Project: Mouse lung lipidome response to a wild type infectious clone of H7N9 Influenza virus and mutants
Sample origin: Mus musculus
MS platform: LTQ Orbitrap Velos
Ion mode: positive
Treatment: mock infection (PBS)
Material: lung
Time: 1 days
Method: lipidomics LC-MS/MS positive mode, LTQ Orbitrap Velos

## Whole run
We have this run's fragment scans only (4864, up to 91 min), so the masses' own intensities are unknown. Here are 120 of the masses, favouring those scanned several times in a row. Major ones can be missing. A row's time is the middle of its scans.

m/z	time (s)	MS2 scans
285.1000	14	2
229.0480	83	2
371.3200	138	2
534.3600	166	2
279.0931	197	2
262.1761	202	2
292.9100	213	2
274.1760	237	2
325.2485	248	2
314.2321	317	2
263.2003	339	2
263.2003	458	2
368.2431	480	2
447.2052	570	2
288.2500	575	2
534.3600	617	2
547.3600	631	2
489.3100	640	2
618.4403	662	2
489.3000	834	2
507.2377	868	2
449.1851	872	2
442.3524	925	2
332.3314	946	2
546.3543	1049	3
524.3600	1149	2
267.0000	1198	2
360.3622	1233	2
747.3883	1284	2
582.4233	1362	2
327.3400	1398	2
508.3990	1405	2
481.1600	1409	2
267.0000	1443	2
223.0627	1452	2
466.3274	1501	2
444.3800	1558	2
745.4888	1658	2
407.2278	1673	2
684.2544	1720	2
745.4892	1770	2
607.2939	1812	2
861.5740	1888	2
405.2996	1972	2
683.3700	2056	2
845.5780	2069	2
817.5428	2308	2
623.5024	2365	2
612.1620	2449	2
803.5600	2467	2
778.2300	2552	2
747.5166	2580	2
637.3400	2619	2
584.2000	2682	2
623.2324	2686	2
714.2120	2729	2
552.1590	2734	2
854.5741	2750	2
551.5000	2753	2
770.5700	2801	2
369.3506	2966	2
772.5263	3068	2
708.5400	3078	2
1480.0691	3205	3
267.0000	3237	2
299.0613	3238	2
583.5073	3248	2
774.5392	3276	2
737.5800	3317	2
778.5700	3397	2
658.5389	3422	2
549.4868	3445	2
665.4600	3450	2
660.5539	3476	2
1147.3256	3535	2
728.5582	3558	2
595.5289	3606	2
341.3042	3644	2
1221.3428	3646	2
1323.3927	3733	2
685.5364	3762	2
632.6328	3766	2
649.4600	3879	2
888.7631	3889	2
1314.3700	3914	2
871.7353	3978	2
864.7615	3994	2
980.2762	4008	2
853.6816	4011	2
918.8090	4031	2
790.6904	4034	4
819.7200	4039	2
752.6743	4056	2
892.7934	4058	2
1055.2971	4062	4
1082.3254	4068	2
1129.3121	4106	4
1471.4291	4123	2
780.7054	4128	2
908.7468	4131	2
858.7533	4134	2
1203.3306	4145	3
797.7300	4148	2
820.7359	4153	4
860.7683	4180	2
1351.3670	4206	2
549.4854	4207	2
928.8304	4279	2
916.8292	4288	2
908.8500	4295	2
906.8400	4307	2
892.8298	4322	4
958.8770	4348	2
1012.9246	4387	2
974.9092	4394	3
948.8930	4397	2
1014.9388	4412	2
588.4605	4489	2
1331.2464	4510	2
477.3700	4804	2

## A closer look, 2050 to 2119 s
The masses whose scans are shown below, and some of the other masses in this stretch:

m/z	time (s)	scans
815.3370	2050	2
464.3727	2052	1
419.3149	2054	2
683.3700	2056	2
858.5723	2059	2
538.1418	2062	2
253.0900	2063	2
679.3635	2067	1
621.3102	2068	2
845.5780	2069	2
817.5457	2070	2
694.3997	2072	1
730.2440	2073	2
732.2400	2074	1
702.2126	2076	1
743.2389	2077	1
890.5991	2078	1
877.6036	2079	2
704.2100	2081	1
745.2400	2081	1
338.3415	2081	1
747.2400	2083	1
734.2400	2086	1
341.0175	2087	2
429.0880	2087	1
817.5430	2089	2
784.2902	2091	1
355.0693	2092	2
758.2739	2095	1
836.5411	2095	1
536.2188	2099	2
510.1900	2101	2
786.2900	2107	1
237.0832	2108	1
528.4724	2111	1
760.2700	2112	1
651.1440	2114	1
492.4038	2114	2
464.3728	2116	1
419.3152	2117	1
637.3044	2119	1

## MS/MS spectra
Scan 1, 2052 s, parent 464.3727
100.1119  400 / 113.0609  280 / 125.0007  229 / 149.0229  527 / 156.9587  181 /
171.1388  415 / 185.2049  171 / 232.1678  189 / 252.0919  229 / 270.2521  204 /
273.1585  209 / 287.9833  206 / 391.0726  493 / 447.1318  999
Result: Ion formula C28H50NO4+; adduct and structure open. This scan alone may not settle the call.

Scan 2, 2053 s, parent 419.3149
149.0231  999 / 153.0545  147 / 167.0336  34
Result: Likely formula C26H42O4 ([M+H]+, ion C26H43O4+). Estimated probability 0.70. Class: Benzene and substituted derivatives.
Annotated peaks: 149.0231 C8H5O3+; 153.0545 C8H9O3+
Possible structures for C26H42O4 [M+H]+ (probability): 29% Diisononyl phthalate, CC(C)CCCCCCOC(=O)c1ccccc1C(=O)OCCCCCCC(C)C; 6% Dinonyl phthalate, CCCCCCCCCOC(=O)c1ccccc1C(=O)OCCCCCCCCC; 6% Octyl decyl phthalate, CCCCCCCCCCOC(=O)c1ccccc1C(=O)OCCCCCCCC; 4% bis(2-ethylheptyl) benzene-1,2-dicarboxylate, CCCCCC(CC)COC(=O)c1ccccc1C(=O)OCC(CC)CCCCC; 55% not listed

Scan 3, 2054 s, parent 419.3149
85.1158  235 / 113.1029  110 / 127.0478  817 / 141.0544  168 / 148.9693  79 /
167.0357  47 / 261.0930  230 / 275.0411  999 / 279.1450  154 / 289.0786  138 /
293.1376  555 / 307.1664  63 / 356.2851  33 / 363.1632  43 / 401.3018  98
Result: Ion formula probably C26H43O4+. Much of the strong signal is not assigned to this ion.

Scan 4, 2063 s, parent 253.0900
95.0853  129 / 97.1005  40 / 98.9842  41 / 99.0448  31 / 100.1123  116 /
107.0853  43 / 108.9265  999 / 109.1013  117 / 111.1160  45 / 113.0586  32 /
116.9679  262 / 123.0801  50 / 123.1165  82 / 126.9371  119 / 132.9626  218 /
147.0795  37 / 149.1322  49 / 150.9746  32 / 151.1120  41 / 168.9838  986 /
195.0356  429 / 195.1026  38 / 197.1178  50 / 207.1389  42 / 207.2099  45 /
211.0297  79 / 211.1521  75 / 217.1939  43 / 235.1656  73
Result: Low-mass fragments fit 123.1165 C9H15+, 109.1013 C8H13+, 95.0853 C7H11+. Formula: undetermined. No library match.

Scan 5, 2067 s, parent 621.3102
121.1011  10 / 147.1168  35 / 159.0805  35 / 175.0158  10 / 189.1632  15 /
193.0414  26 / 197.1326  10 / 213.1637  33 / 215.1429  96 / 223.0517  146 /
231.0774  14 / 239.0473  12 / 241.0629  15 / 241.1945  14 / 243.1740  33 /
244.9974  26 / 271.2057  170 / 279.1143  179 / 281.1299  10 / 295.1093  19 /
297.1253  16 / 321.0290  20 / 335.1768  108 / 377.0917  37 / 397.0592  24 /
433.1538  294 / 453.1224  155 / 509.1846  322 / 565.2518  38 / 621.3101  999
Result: Likely formula C33H50O7P2 ([M+H]+, ion C33H51O7P2+). Estimated probability 0.96. Class: Benzene and substituted derivatives.
Annotated peaks: 147.1168 C11H15+; 159.0805 C11H11O+; 189.1632 C14H21+; 213.1637 C16H21+; 215.1429 C15H19O+; 223.0517 C11H12O3P+; 231.0774 C10H16O4P+; 241.0629 C11H14O4P+; 241.1945 C18H25+; 243.1740 C17H23O+; 244.9974 C5H11O7P2+; 271.2057 C19H27O+; 279.1143 C15H20O3P+; 295.1093 C15H20O4P+; 297.1253 C15H22O4P+; 321.0290 C11H15O7P2+; 335.1768 C19H28O3P+; 377.0917 C15H23O7P2+; 397.0592 C17H19O7P2+; 433.1538 C19H31O7P2+ (C14H20 lost); 453.1224 C21H27O7P2+ (C12H24 lost); 509.1846 C25H35O7P2+ (C8H16 lost); 621.3101 precursor

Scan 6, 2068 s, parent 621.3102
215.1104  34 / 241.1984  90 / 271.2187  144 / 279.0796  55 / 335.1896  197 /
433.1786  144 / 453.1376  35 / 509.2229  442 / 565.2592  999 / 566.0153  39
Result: Ion formula C33H51O7P2+; adduct and structure open. This scan alone may not settle the call.

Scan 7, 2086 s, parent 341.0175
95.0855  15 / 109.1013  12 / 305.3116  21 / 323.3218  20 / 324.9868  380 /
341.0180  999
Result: Ranked ion formulas (unconfirmed): C10H15O9P2+, score 0.33. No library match.

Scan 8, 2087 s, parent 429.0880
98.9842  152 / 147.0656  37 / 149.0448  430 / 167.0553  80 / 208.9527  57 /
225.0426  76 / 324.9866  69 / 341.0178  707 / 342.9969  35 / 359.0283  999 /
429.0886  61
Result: Reads as siloxane background ion. Estimated probability 0.95.

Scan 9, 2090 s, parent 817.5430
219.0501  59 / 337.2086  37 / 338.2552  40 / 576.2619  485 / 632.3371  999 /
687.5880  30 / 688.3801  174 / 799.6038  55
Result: Ion formula probably C48H73N4O7+. This ion alone may not settle the call.

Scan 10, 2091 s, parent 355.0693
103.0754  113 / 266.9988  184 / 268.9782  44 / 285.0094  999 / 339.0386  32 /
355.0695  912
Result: Reads as siloxane background ion. Estimated probability 0.95.

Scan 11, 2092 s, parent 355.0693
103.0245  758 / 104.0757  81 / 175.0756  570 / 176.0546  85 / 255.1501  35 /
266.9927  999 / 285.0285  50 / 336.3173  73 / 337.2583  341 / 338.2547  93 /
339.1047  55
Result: Reads as siloxane background ion. This scan alone may not settle the call. Estimated probability 0.93.

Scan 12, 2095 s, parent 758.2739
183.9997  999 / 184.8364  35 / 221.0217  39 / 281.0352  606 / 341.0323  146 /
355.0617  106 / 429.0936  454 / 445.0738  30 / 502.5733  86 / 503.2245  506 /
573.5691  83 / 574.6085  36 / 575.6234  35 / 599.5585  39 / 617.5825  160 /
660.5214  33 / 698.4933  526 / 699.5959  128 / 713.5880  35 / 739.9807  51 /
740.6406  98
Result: Reads as siloxane background ion. This scan alone may not settle the call. Estimated probability 0.93.

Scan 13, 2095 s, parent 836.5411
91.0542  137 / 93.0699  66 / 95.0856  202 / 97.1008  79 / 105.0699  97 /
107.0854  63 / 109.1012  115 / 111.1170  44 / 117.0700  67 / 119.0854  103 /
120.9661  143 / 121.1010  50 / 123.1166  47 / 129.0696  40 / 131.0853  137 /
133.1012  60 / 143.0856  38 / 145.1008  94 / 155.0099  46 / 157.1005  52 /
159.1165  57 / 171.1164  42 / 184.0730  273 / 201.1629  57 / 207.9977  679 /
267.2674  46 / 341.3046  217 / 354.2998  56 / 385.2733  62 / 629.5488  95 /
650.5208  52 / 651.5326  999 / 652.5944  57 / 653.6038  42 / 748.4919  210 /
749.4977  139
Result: A weak lead: PS 40:6, C46H78NO10P, [M+H]+. Estimated probability 0.69.
Annotated peaks: 91.0542 C7H7+; 93.0699 C7H9+; 95.0856 C7H11+; 97.1008 C7H13+; 105.0699 C8H9+; 107.0854 C8H11+; 109.1012 C8H13+; 111.1170 C8H15+; 117.0700 C9H9+; 119.0854 C9H11+; 121.1010 C9H13+; 123.1166 C9H15+; 131.0853 C10H11+; 133.1012 C10H13+; 145.1008 C11H13+; 155.0099 C3H8O5P+; 157.1005 C12H13+; 159.1165 C12H15+; 171.1164 C13H15+; 184.0730 C5H15NO4P+; 201.1629 C15H21+; 267.2674 C18H35O+; 341.3046 C21H41O3+; 354.2998 C21H40NO3+; 385.2733 C25H37O3+; 629.5488 C41H73O4+; 748.4919 C42H71NO8P+ (C4H8O2 lost)

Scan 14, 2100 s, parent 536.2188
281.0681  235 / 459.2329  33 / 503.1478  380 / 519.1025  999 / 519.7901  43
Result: Reads as siloxane background ion. This scan alone may not settle the call. Estimated probability 0.93.

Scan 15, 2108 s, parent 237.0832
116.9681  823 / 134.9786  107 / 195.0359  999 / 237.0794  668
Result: Reads as inorganic or metal-containing ion. Estimated probability 0.93.

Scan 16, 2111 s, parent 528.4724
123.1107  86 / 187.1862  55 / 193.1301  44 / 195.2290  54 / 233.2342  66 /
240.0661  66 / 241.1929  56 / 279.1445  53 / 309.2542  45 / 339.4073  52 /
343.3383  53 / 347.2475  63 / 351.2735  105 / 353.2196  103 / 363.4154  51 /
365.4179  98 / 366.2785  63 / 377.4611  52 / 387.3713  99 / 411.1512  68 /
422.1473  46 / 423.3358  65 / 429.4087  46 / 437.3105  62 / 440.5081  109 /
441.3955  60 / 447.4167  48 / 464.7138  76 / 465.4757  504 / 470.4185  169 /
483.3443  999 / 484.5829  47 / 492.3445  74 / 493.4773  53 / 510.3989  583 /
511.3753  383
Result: Ion formula probably C30H62N3O4+. This scan alone may not settle the call. Much of the strong signal is not assigned to this ion.

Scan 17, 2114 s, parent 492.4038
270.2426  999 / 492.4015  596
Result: Ranked ion formulas (unconfirmed): C30H54NO4+, score 0.81. If right, neutral C30H53NO4, [M+H]+. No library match.

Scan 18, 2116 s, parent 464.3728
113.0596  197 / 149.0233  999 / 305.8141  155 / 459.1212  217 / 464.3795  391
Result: Ion formula C28H50NO4+; adduct and structure open. Estimated probability 0.92. Class: Benzene and substituted derivatives.
Annotated peaks: 113.0596 C6H9O2+; 149.0233 C8H5O3+
Possible structures for C28H46O4 [M+NH4]+ (probability): 27% Didecyl phthalate, CCCCCCCCCCOC(=O)c1ccccc1C(=O)OCCCCCCCCCC; 73% not listed

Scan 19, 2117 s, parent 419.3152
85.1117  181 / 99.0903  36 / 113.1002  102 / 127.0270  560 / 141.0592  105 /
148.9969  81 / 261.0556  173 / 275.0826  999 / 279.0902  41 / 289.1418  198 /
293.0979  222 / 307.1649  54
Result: Ion formula probably C26H43O4+. This scan alone may not settle the call. Much of the strong signal is not assigned to this ion.

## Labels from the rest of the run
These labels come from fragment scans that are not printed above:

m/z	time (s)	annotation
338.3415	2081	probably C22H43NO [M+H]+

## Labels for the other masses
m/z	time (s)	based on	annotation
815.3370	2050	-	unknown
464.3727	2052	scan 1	probably C28H50NO4+
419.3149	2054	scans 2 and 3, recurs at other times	probably C26H42O4 [M+H]+ (perhaps background, or a peak's tail)
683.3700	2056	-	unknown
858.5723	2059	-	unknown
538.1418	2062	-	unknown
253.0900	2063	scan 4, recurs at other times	unknown (perhaps background, or a peak's tail)
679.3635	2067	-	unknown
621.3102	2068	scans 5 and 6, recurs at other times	probably C33H50O7P2 [M+H]+ (perhaps background, or a peak's tail)
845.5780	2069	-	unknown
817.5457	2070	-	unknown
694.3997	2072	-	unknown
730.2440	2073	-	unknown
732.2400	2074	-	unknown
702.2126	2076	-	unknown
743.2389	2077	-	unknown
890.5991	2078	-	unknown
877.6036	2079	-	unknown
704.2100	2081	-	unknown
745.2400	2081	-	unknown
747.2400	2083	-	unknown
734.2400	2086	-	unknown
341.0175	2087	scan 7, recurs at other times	unknown (perhaps background, or a peak's tail)
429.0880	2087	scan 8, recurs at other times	probably a siloxane background ion (perhaps background, or a peak's tail)
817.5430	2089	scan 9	tentatively C48H73N4O7+
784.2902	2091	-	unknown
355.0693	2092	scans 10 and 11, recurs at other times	probably a siloxane background ion (perhaps background, or a peak's tail)
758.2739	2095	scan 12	probably a siloxane background ion
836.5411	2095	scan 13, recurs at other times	tentatively PS 40:6, C46H78NO10P [M+H]+ (perhaps background, or a peak's tail)
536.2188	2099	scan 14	probably a siloxane background ion
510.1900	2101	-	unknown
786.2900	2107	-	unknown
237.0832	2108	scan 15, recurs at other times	probably an inorganic or metal-containing ion (perhaps background, or a peak's tail)
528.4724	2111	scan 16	tentatively C30H62N3O4+ (the spectrum may be mixed)
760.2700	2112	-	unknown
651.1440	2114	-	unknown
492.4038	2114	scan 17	unknown
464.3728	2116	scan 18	C28H50NO4+
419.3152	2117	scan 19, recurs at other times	tentatively C26H43O4+ (the spectrum may be mixed) (perhaps background, or a peak's tail)
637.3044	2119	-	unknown